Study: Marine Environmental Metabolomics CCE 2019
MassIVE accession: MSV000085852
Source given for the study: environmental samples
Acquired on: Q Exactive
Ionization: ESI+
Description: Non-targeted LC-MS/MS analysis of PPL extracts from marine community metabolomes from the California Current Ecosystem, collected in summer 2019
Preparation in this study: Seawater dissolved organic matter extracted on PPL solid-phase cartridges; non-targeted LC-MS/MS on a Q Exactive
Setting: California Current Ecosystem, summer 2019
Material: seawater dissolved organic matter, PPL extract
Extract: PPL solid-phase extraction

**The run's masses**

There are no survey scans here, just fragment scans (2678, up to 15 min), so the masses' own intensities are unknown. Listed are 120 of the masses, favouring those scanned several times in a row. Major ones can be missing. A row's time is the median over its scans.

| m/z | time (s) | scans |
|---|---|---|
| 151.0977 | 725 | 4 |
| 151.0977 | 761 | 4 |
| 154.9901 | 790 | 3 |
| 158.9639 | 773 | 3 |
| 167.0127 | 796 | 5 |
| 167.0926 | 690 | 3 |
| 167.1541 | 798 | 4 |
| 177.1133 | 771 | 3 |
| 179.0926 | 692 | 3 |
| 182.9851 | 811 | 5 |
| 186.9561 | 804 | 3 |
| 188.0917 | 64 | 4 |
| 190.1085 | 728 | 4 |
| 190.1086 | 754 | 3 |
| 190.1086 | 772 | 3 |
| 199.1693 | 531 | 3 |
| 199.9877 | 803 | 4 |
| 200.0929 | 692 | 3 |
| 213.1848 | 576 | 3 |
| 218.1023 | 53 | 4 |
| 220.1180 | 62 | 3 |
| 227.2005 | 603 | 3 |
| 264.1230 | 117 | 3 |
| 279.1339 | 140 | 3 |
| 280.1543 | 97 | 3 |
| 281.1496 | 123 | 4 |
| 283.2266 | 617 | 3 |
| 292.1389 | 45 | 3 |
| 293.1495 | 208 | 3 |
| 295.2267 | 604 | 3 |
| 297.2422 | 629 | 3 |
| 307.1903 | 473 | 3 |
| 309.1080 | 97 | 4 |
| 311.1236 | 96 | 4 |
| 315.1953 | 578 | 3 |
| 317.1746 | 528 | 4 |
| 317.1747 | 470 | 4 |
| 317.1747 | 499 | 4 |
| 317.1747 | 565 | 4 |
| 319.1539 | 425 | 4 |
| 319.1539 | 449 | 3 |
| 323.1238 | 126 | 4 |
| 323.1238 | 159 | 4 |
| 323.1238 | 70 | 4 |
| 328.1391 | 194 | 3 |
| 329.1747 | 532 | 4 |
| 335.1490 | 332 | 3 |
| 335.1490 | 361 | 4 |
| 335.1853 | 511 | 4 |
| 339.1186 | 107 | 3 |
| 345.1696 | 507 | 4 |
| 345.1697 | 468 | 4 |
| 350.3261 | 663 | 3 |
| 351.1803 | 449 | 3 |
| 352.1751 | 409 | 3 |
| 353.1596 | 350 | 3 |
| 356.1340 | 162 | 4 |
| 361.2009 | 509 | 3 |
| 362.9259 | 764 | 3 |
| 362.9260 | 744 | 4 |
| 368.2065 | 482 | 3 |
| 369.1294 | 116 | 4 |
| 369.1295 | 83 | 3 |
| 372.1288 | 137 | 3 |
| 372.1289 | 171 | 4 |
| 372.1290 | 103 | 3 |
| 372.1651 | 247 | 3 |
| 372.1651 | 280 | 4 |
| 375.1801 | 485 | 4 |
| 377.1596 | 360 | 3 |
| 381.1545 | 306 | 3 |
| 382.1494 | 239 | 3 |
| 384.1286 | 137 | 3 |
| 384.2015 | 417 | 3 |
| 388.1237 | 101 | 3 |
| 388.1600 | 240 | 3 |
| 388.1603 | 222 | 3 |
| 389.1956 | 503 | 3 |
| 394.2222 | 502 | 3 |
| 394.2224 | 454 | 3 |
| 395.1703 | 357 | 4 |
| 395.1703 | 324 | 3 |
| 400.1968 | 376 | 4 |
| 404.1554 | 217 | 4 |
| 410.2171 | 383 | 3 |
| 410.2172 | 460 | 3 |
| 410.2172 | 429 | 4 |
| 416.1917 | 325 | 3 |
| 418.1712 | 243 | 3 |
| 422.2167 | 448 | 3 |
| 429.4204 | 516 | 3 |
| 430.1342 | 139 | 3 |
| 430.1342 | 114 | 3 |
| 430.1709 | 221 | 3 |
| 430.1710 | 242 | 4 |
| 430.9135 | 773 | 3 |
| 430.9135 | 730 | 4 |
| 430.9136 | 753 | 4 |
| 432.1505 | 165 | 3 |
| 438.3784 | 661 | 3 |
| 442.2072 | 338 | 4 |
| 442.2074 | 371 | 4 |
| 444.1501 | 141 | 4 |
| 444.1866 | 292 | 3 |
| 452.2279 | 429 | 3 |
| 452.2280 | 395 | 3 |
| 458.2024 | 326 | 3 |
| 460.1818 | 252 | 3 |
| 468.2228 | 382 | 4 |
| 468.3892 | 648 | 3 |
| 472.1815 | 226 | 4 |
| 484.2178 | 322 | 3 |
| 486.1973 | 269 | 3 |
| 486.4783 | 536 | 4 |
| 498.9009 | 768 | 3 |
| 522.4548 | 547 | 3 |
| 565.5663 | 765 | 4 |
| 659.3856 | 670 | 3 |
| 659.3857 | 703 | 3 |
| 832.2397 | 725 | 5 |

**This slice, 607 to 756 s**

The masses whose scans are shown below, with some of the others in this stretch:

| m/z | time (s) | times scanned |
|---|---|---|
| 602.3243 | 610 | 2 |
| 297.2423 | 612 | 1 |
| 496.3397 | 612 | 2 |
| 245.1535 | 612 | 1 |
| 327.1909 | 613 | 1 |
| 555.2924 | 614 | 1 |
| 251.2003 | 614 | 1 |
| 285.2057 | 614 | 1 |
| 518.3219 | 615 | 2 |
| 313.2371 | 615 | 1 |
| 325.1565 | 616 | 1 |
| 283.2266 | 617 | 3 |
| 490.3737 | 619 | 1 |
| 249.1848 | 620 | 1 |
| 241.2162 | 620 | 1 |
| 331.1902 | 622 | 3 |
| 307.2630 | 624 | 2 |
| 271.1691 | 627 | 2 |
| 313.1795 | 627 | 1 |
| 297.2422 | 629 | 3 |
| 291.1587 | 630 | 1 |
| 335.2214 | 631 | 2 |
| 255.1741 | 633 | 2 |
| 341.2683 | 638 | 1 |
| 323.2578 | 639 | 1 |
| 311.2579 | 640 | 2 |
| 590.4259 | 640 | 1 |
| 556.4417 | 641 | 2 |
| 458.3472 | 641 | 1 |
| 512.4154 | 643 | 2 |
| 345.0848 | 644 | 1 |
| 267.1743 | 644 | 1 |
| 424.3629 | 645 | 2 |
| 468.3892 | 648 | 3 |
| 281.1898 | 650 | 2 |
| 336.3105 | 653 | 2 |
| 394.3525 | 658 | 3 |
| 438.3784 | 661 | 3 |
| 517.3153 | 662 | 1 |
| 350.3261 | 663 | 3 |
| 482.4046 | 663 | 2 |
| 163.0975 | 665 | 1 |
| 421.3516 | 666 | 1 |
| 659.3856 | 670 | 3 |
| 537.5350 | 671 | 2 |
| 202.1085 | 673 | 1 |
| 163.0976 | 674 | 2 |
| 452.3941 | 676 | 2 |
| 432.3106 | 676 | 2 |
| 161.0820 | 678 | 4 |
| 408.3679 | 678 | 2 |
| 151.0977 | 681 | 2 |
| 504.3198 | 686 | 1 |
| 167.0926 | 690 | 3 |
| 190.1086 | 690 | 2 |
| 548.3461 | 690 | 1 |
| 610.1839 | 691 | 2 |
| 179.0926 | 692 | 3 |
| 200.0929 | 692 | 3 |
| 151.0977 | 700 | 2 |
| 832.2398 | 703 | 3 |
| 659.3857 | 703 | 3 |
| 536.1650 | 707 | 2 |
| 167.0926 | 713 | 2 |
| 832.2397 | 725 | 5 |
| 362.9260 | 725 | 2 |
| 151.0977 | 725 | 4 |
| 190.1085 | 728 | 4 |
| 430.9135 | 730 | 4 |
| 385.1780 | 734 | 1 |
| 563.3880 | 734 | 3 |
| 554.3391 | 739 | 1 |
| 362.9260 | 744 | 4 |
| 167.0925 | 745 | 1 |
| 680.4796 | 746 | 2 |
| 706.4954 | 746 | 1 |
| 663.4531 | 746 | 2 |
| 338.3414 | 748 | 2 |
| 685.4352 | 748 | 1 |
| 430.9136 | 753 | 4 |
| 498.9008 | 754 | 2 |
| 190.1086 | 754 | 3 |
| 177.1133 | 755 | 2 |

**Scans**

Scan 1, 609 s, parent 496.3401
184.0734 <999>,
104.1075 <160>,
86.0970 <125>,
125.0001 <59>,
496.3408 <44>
Fragments are those of a lysophosphatidylcholine. Mass fits LPC 16:0, C24H50NO7P, as [M+H]+.
Peaks: 86.0970 C5H12N+; 104.1075 C5H14NO+; 125.0001 C2H6O4P+; 184.0734 C5H15NO4P+; 496.3408 precursor

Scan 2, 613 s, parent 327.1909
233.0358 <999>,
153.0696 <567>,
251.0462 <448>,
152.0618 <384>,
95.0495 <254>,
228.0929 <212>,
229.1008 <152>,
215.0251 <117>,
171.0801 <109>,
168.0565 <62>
Fragments with one fitting formula: 95.0495 C6H7O+.

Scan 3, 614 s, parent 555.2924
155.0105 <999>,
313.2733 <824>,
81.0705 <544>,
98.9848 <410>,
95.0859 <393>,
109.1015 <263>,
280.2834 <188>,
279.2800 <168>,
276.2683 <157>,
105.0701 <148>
Probably LPI 16:0, C25H49O12P, as [M+H-H2O]+. A better scan would help confirm this.
Peaks: 81.0705 C6H9+; 95.0859 C7H11+; 98.9848 H4O4P+; 105.0701 C8H9+; 109.1015 C8H13+; 155.0105 C3H8O5P+

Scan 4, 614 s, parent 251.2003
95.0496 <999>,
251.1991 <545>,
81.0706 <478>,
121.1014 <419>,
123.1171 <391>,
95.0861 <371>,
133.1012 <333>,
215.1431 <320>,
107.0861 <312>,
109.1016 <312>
Formula candidates: C16H27O2+ 0.90. Assuming C16H27O2+: fragments: 123.1171 C9H15+, 121.1014 C9H13+, 109.1016 C8H13+, 107.0861 C8H11+, 95.0861 C7H11+, 95.0496 C6H7O+, 81.0706 C6H9+.

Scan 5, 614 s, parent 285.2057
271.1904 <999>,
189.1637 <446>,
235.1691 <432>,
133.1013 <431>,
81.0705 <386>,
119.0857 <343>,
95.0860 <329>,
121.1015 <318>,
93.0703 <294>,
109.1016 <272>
Likely formula C16H28O4 ([M+H]+, ion C16H29O4+).
Peaks: 81.0705 C6H9+; 93.0703 C7H9+; 95.0860 C7H11+; 109.1016 C8H13+; 119.0857 C9H11+; 121.1015 C9H13+; 189.1637 C14H21+; 235.1691 C15H23O2+; 271.1904 C15H27O4+ loss of CH2

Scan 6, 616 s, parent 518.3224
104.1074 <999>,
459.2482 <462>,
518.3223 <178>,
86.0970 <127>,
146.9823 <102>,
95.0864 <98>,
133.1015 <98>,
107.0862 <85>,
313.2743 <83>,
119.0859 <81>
Comes out with scan 1, and together they fit one molecule, C24H50NO7P, as [M+H]+ there and [M+Na]+ here. The ion is then C24H50NNaO7P+.
Peaks: 86.0970 C5H12N+; 95.0864 C7H11+; 104.1074 C5H14NO+; 107.0862 C8H11+; 119.0859 C9H11+; 146.9823 C2H5NaO4P+; 313.2743 C19H37O3+; 459.2482 C21H41NaO7P+ loss of C3H9N; 518.3223 precursor

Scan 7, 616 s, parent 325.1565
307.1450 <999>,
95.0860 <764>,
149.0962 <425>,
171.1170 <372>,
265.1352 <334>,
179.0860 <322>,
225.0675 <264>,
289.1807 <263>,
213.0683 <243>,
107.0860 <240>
Reads as calcium adduct ion (CaC15H27NO4+).

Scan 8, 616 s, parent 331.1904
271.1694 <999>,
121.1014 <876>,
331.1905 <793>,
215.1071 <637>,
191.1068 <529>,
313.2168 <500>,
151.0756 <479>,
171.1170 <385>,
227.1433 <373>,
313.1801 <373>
Composition C20H27O4+; not identified further.
Peaks: 121.1014 C9H13+; 151.0756 C9H11O2+; 171.1170 C13H15+; 191.1068 C12H15O2+; 215.1071 C14H15O2+; 227.1433 C16H19O+; 271.1694 C18H23O2+ loss of C2H4O2; 313.1801 C20H25O3+ loss of H2O; 331.1905 precursor

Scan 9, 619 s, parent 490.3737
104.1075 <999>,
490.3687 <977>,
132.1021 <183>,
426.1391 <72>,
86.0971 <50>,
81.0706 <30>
Formula candidates: C26H52NO7+ 0.78. Fragments with one fitting formula: 132.1021 C6H14NO2+, 104.1075 C5H14NO+, 86.0971 C5H12N+. Commonly read as 104.1075 (choline), though other structures fit.

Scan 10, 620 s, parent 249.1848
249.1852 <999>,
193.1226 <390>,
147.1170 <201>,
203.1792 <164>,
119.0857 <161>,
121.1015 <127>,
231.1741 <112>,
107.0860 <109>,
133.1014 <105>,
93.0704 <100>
Likely formula C16H24O2 ([M+H]+, ion C16H25O2+).
Peaks: 93.0704 C7H9+; 107.0860 C8H11+; 119.0857 C9H11+; 121.1015 C9H13+; 147.1170 C11H15+; 193.1226 C12H17O2+ loss of C4H8; 203.1792 C15H23+ loss of CH2O2; 231.1741 C16H23O+ loss of H2O; 249.1852 precursor

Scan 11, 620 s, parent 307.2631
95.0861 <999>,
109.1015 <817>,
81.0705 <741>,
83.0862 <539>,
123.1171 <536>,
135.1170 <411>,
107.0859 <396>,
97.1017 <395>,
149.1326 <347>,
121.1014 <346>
Likely formula C20H34O2 ([M+H]+, ion C20H35O2+).
Peaks: 81.0705 C6H9+; 83.0862 C6H11+; 95.0861 C7H11+; 97.1017 C7H13+; 107.0859 C8H11+; 109.1015 C8H13+; 121.1014 C9H13+; 123.1171 C9H15+; 135.1170 C10H15+; 149.1326 C11H17+

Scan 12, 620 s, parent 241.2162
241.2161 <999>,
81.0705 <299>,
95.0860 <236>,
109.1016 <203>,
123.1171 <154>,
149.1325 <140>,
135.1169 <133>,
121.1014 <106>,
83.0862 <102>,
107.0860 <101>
Likely formula C15H28O2 ([M+H]+, ion C15H29O2+).
Peaks: 81.0705 C6H9+; 83.0862 C6H11+; 95.0860 C7H11+; 107.0860 C8H11+; 109.1016 C8H13+; 121.1014 C9H13+; 123.1171 C9H15+; 241.2161 precursor

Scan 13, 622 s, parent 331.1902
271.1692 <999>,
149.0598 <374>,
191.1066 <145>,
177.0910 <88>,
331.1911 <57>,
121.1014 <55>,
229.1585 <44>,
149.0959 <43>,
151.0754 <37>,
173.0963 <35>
Composition C20H27O4+; not identified further.
Peaks: 121.1014 C9H13+; 149.0598 C9H9O2+; 149.0959 C10H13O+; 177.0910 C11H13O2+; 191.1066 C12H15O2+; 229.1585 C16H21O+; 271.1692 C18H23O2+ loss of C2H4O2; 331.1911 precursor

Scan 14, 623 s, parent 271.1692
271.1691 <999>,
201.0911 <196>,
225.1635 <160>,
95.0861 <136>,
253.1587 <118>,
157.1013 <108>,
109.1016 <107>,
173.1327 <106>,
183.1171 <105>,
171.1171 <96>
Composition C18H23O2+; not identified further.
Peaks: 95.0861 C7H11+; 109.1016 C8H13+; 171.1171 C13H15+; 173.1327 C13H17+ loss of C5H6O2; 183.1171 C14H15+ loss of C4H8O2; 201.0911 C13H13O2+ loss of C5H10; 253.1587 C18H21O+ loss of H2O; 271.1691 precursor

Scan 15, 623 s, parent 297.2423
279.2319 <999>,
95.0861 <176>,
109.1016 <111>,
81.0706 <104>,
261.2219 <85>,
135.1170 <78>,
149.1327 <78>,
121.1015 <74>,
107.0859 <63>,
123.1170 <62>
Composition C18H33O3+; not identified further.
Peaks: 81.0706 C6H9+; 95.0861 C7H11+; 107.0859 C8H11+; 109.1016 C8H13+; 121.1015 C9H13+; 123.1170 C9H15+; 135.1170 C10H15+; 149.1327 C11H17+; 261.2219 C18H29O+ loss of 2 H2O; 279.2319 C18H31O2+ loss of H2O

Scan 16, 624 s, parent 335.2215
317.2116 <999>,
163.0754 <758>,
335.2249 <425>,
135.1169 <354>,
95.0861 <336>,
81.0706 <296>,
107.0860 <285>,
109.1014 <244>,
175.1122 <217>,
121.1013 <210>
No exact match. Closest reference: FA 18:2;O3 ([M+H-2H2O]+ 293.2111), shifted by +42.0106 (+C2H2O). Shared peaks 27, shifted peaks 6. That gives C20H31O4+. Treat the relationship as a lead only.
Peaks: 81.0706 C6H9+; 95.0861 C7H11+; 107.0860 C8H11+; 109.1014 C8H13+; 121.1013 C9H13+; 135.1169 C10H15+; 163.0754 C10H11O2+; 175.1122 C12H15O+; 317.2116 C20H29O3+ loss of H2O; 335.2249 precursor

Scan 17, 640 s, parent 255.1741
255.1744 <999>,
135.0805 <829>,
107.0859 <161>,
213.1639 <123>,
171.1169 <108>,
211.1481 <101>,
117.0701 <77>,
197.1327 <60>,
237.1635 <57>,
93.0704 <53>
Composition C18H23O+; not identified further.
Peaks: 93.0704 C7H9+; 107.0859 C8H11+; 117.0701 C9H9+; 135.0805 C9H11O+; 171.1169 C13H15+ loss of C5H8O; 197.1327 C15H17+ loss of C3H6O; 211.1481 C16H19+ loss of C2H4O; 213.1639 C16H21+ loss of C2H2O; 255.1744 precursor

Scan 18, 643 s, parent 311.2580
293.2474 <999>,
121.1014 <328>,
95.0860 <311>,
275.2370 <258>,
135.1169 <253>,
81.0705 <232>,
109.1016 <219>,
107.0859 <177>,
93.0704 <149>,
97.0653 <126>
Level 3: related to the [M+H]+ ion of Androstane-3,17-diol, CC12CCC3C(CCC4CC(O)CCC43C)C1CCC2O, with +H2O (+18.0106 Da). 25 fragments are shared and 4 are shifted. That gives C19H35O3+. Most simply water added: a hydrated form, or a less dehydrated ion of the same compound, position undetermined. The scaffold is a hypothesis.
Peaks: 81.0705 C6H9+; 93.0704 C7H9+; 95.0860 C7H11+; 97.0653 C6H9O+; 107.0859 C8H11+; 109.1016 C8H13+; 121.1014 C9H13+; 135.1169 C10H15+; 275.2370 C19H31O+ loss of 2 H2O; 293.2474 C19H33O2+ loss of H2O

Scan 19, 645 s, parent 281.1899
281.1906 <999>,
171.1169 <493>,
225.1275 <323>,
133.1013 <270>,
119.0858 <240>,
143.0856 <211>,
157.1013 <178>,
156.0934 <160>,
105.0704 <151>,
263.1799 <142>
Composition C20H25O+; not identified further.
Peaks: 105.0704 C8H9+; 119.0858 C9H11+; 143.0856 C11H11+; 156.0934 C12H12+•; 171.1169 C13H15+; 225.1275 C16H17O+ loss of C4H8; 263.1799 C20H23+ loss of H2O; 281.1906 precursor

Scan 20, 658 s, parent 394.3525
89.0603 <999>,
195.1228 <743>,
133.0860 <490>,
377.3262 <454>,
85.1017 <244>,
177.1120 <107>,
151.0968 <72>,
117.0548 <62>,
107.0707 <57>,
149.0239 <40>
Likely formula C21H44O5 ([M+NH4]+, ion C21H48NO5+).
Chance of each structure for C21H44O5 [M+NH4]+: 2-[2-[2-(2-tridecoxyethoxy)ethoxy]ethoxy]ethanol, CCCCCCCCCCCCCOCCOCCOCCOCCO 13%; 2-[2-[2-(2-tridecan-7-yloxyethoxy)ethoxy]ethoxy]ethanol, CCCCCCC(CCCCCC)OCCOCCOCCOCCO 6%; CCCCCCCCCCCC(C)OCCOCCOCCOCCO (in silico) 4%; not listed 77%
Peaks: 85.1017 C6H13+; 107.0707 C4H11O3+; 117.0548 C5H9O3+; 151.0968 C6H15O4+; 195.1228 C8H19O5+; 377.3262 C21H45O5+ loss of NH3

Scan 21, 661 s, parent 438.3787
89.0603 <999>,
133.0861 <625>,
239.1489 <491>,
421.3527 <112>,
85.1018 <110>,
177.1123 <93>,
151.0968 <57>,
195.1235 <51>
Likely formula C23H48O6 ([M+NH4]+, ion C23H52NO6+).
Peaks: 85.1018 C6H13+; 151.0968 C6H15O4+; 195.1235 C8H19O5+; 239.1489 C10H23O6+; 421.3527 C23H49O6+ loss of NH3

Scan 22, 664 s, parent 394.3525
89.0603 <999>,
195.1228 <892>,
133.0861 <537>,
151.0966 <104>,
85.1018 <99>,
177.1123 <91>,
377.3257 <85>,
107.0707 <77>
Likely formula C21H44O5 ([M+NH4]+, ion C21H48NO5+).
Chance of each structure for C21H44O5 [M+NH4]+: 2-[2-[2-(2-tridecoxyethoxy)ethoxy]ethoxy]ethanol, CCCCCCCCCCCCCOCCOCCOCCOCCO 13%; 2-[2-[2-(2-tridecan-7-yloxyethoxy)ethoxy]ethoxy]ethanol, CCCCCCC(CCCCCC)OCCOCCOCCOCCO 6%; CCCCCCCCCCCC(C)OCCOCCOCCOCCO (in silico) 4%; not listed 77%
Peaks: 85.1018 C6H13+; 107.0707 C4H11O3+; 151.0966 C6H15O4+; 195.1228 C8H19O5+

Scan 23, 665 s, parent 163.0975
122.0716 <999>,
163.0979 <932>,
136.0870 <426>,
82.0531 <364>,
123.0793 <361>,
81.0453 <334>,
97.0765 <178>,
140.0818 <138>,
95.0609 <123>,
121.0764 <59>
Composition C8H11N4+; not identified further.
Peaks: 81.0453 C4H5N2+ loss of C4H6N2; 95.0609 C5H7N2+ loss of C3H4N2; 97.0765 C5H9N2+ loss of C3H2N2; 121.0764 C7H9N2+ loss of CH2N2; 122.0716 C6H8N3+ loss of C2H3N; 123.0793 C6H9N3+•; 136.0870 C7H10N3+ loss of HCN; 163.0979 precursor

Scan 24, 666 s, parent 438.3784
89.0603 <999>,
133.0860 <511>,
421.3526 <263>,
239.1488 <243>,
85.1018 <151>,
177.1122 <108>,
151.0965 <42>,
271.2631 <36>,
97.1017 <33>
Likely formula C23H48O6 ([M+NH4]+, ion C23H52NO6+).
Peaks: 85.1018 C6H13+; 151.0965 C6H15O4+; 239.1488 C10H23O6+; 421.3526 C23H49O6+ loss of NH3

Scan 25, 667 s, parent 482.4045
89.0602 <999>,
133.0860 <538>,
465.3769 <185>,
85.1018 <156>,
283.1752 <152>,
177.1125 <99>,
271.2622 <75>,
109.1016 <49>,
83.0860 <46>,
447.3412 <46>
Likely formula C25H52O7 ([M+NH4]+, ion C25H56NO7+).
Peaks: 83.0860 C6H11+; 85.1018 C6H13+; 109.1016 C8H13+; 283.1752 C12H27O7+

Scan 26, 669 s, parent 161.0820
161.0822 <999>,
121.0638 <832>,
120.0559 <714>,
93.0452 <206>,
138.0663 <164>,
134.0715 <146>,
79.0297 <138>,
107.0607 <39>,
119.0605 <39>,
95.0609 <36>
Composition C8H9N4+; not identified further.
Peaks: 79.0297 C4H3N2+ loss of C4H6N2; 93.0452 C5H5N2+ loss of C3H4N2; 95.0609 C5H7N2+ loss of C3H2N2; 107.0607 C6H7N2+ loss of C2H2N2; 119.0605 C7H7N2+ loss of CH2N2; 120.0559 C6H6N3+ loss of C2H3N; 121.0638 C6H7N3+•; 134.0715 C7H8N3+ loss of HCN; 161.0822 precursor

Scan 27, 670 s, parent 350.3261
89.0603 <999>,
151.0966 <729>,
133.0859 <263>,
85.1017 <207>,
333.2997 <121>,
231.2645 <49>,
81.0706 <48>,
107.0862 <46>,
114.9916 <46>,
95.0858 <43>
Likely formula C19H40O4 ([M+NH4]+, ion C19H44NO4+).
Chance of each structure for C19H40O4 [M+NH4]+: 2-[2-(2-tridecoxyethoxy)ethoxy]ethanol, CCCCCCCCCCCCCOCCOCCOCCO 53%; 2-[2-[2-(11-methyldodecoxy)ethoxy]ethoxy]ethanol, CC(C)CCCCCCCCCCOCCOCCOCCO 7%; not listed 40%
Peaks: 81.0706 C6H9+; 85.1017 C6H13+; 95.0858 C7H11+; 107.0862 C8H11+; 151.0966 C6H15O4+

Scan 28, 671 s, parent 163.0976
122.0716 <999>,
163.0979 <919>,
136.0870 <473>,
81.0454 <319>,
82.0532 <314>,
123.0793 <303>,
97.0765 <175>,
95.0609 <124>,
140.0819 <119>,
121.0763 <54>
Composition C8H11N4+; not identified further.
Peaks: 81.0454 C4H5N2+ loss of C4H6N2; 95.0609 C5H7N2+ loss of C3H4N2; 97.0765 C5H9N2+ loss of C3H2N2; 121.0763 C7H9N2+ loss of CH2N2; 122.0716 C6H8N3+ loss of C2H3N; 123.0793 C6H9N3+•; 136.0870 C7H10N3+ loss of HCN; 163.0979 precursor

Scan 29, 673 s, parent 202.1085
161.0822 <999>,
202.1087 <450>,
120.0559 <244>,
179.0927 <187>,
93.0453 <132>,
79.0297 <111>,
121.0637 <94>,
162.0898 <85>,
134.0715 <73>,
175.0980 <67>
Composition C10H12N5+; not identified further.
Peaks: 79.0297 C4H3N2+; 93.0453 C5H5N2+; 120.0559 C6H6N3+ loss of C4H6N2; 134.0715 C7H8N3+ loss of C3H4N2; 161.0822 C8H9N4+ loss of C2H3N; 175.0980 C9H11N4+ loss of HCN; 202.1087 precursor

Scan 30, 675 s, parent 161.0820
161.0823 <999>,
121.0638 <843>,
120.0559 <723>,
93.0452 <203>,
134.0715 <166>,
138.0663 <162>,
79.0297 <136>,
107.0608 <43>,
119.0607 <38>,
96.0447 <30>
Composition C8H9N4+; not identified further.
Peaks: 79.0297 C4H3N2+ loss of C4H6N2; 93.0452 C5H5N2+ loss of C3H4N2; 107.0608 C6H7N2+ loss of C2H2N2; 119.0607 C7H7N2+ loss of CH2N2; 120.0559 C6H6N3+ loss of C2H3N; 121.0638 C6H7N3+•; 134.0715 C7H8N3+ loss of HCN; 161.0823 precursor

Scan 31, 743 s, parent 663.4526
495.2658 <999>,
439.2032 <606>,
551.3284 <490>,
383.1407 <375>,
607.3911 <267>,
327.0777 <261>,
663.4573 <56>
[M+H]+ of C42H63O4P, probably Tris(2,4-di-tert-butylphenyl)phosphate, CC(C)(C)c1ccc(OP(=O)(Oc2ccc(C(C)(C)C)cc2C(C)(C)C)Oc2ccc(C(C)(C)C)cc2C(C)(C)C)c(C(C)(C)C)c1. Class: Organic phosphoric acids and derivatives.
Chance of each structure for C42H63O4P [M+H]+: Tris(2,4-di-tert-butylphenyl)phosphate, CC(C)(C)c1ccc(OP(=O)(Oc2ccc(C(C)(C)C)cc2C(C)(C)C)Oc2ccc(C(C)(C)C)cc2C(C)(C)C)c(C(C)(C)C)c1 77%; tris(3,5-ditert-butylphenyl) phosphate, CC(C)(C)c1cc(OP(=O)(Oc2cc(C(C)(C)C)cc(C(C)(C)C)c2)Oc2cc(C(C)(C)C)cc(C(C)(C)C)c2)cc(C(C)(C)C)c1 4%; not listed 19%
Peaks: 383.1407 C22H24O4P+; 439.2032 C26H32O4P+; 495.2658 C30H40O4P+; 551.3284 C34H48O4P+; 607.3911 C38H56O4P+ loss of C4H8; 663.4573 precursor

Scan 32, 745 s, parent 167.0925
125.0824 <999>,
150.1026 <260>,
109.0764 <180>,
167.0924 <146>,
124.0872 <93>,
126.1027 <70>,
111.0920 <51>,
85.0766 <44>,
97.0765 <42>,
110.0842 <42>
Likely formula C7H10N4O ([M+H]+, ion C7H11N4O+). Class: Organonitrogen compounds.
Chance of each structure for C7H10N4O [M+H]+: CC(=O)Nc1nc(C)nc(C)n1 (in silico) 9%; CC(=O)Nc1nnc(C)c(C)n1 (in silico) 5%; N-(4-amino-2-methylpyrimidin-5-yl)acetamide, CC(=O)Nc1cnc(C)nc1N 4%; not listed 82%
Peaks: 85.0766 C4H9N2+ loss of C3H2N2O; 97.0765 C5H9N2+ loss of C2H2N2O; 109.0764 C6H9N2+ loss of CH2N2O; 111.0920 C6H11N2+ loss of CN2O; 124.0872 C6H10N3+ loss of HNCO; 125.0824 C5H9N4+ loss of C2H2O; 167.0924 precursor

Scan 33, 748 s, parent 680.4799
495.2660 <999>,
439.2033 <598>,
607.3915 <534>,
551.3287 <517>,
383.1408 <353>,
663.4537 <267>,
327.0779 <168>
Comes out with scan 31, and together they fit one molecule, C42H63O4P, as [M+H]+ there and [M+NH4]+ here. [M+NH4]+ of C42H63O4P, probably Tris(2,4-di-tert-butylphenyl)phosphate, CC(C)(C)c1ccc(OP(=O)(Oc2ccc(C(C)(C)C)cc2C(C)(C)C)Oc2ccc(C(C)(C)C)cc2C(C)(C)C)c(C(C)(C)C)c1.
Chance of each structure for C42H63O4P [M+NH4]+: Tris(2,4-di-tert-butylphenyl)phosphate, CC(C)(C)c1ccc(OP(=O)(Oc2ccc(C(C)(C)C)cc2C(C)(C)C)Oc2ccc(C(C)(C)C)cc2C(C)(C)C)c(C(C)(C)C)c1 84%; not listed 16%
Peaks: 383.1408 C22H24O4P+; 439.2033 C26H32O4P+; 495.2660 C30H40O4P+; 551.3287 C34H48O4P+; 607.3915 C38H56O4P+ loss of C4H11N; 663.4537 C42H64O4P+ loss of NH3

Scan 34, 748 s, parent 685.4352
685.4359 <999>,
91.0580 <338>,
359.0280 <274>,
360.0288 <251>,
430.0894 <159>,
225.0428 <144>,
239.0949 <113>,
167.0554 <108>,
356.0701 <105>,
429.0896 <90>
Comes out with scan 31, and together they fit one molecule, C42H63O4P, as [M+H]+ there and [M+Na]+ here. From this scan alone: Reads as siloxane background ion. A better scan would help confirm this.

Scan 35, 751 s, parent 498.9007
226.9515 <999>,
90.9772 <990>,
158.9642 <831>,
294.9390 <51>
Reads as salt cluster ion.

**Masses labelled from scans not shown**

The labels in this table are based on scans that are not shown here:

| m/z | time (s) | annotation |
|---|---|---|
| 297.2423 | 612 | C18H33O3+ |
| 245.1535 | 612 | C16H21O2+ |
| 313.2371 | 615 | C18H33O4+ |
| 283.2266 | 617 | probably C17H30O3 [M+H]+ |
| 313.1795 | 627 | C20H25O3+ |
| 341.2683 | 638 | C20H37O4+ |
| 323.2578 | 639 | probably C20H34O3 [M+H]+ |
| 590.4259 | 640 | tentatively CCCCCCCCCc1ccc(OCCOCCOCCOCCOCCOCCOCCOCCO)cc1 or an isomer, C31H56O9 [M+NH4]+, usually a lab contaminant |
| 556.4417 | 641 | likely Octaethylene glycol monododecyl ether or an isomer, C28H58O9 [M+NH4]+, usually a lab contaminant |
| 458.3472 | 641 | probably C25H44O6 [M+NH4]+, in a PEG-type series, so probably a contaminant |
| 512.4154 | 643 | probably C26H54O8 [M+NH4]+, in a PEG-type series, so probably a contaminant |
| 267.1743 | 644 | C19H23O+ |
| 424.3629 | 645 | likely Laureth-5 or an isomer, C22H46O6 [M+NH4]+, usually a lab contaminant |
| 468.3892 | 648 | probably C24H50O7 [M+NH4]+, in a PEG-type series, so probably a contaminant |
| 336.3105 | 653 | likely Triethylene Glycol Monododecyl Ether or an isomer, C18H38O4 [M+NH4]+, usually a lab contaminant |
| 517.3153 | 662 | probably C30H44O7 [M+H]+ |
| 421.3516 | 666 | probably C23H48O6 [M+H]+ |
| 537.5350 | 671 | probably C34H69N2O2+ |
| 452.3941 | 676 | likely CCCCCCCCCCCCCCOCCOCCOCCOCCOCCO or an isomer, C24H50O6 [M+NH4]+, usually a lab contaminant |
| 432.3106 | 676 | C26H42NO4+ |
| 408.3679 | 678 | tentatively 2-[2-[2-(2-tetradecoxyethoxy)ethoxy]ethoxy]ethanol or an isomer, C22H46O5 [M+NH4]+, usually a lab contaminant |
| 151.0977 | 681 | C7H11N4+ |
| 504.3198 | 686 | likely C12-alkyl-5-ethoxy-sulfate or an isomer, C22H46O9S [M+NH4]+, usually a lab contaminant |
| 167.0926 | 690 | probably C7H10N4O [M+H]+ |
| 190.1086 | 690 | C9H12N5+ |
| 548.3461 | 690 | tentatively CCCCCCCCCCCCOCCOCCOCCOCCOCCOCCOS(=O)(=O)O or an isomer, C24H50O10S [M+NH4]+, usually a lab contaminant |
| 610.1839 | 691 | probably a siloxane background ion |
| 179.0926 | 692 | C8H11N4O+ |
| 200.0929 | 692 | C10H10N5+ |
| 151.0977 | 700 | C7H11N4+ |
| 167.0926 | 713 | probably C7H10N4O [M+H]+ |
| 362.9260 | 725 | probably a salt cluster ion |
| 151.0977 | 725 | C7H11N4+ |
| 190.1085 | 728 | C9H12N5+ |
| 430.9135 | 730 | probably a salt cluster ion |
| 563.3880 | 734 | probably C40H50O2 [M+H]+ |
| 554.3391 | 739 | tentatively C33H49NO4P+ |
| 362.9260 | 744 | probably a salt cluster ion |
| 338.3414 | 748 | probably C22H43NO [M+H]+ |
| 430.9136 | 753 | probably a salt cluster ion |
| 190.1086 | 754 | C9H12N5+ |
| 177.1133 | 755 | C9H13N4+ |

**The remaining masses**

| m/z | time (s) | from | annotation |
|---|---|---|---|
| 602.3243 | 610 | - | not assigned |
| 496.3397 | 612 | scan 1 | LPC 16:0, C24H50NO7P [M+H]+ |
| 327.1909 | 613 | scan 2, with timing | probably [M+2Na-H]+ of the molecule that gives 283.2266 (C17H30O3) |
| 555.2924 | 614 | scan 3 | likely LPI 16:0, C25H49O12P [M+H-H2O]+ |
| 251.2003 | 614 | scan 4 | not assigned |
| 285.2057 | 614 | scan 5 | probably C16H28O4 [M+H]+ |
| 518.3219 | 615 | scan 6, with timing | probably [M+Na]+ of the molecule that gives 496.3397 (LPC 16:0) |
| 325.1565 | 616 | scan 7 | probably a calcium adduct ion |
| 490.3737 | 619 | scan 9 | not assigned |
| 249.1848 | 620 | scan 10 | probably C16H24O2 [M+H]+ |
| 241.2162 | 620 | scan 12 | probably C15H28O2 [M+H]+ |
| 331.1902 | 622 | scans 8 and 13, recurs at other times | C20H27O4+ (perhaps background, or a peak's tail) |
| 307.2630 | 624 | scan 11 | probably C20H34O2 [M+H]+ |
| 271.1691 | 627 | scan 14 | C18H23O2+ |
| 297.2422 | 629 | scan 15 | C18H33O3+ |
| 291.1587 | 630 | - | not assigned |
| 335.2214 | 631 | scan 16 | C20H31O4+ |
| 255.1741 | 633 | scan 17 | C18H23O+ |
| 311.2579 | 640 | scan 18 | C19H35O3+ |
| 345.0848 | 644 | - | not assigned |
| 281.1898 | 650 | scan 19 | C20H25O+ |
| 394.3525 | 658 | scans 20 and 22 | probably C21H44O5 [M+NH4]+, in a PEG-type series, so probably a contaminant |
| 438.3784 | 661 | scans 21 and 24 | probably C23H48O6 [M+NH4]+, in a PEG-type series, so probably a contaminant |
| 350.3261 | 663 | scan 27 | probably C19H40O4 [M+NH4]+, in a PEG-type series, so probably a contaminant |
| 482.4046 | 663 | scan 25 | probably C25H52O7 [M+NH4]+, in a PEG-type series, so probably a contaminant |
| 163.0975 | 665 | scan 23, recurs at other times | C8H11N4+ (perhaps background, or a peak's tail) |
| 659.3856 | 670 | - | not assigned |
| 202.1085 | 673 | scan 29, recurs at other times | C10H12N5+ (perhaps background, or a peak's tail) |
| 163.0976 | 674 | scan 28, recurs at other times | C8H11N4+ (perhaps background, or a peak's tail) |
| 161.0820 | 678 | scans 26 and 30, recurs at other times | C8H9N4+ (perhaps background, or a peak's tail) |
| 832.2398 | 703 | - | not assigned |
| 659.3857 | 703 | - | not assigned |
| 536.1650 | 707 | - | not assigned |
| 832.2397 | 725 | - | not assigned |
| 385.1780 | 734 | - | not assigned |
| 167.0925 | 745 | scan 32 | probably C7H10N4O [M+H]+ |
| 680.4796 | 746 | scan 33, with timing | probably [M+NH4]+ of the molecule that gives 663.4531 (likely Tris(2,4-di-tert-butylphenyl)phosphate), usually a lab contaminant |
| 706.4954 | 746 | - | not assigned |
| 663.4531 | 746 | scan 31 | likely Tris(2,4-di-tert-butylphenyl)phosphate, C42H63O4P [M+H]+, usually a lab contaminant |
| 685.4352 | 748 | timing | probably [M+Na]+ of the molecule that gives 663.4531 (likely Tris(2,4-di-tert-butylphenyl)phosphate), usually a lab contaminant |
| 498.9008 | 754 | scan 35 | probably a salt cluster ion |

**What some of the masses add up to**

- At 612 s, 2 masses probably come from one molecule, LPC 16:0 (C24H50NO7P): 496.3397 [M+H]+ and 518.3219 [M+Na]+.
- At 617 s, 2 masses probably come from one molecule, C17H30O3: 283.2266 [M+H]+ and 327.1909 [M+2Na-H]+.
- At 746 s, 3 masses probably come from one molecule, likely Tris(2,4-di-tert-butylphenyl)phosphate (C42H63O4P), usually a lab contaminant: 663.4531 [M+H]+, 685.4352 [M+Na]+ and 680.4796 [M+NH4]+.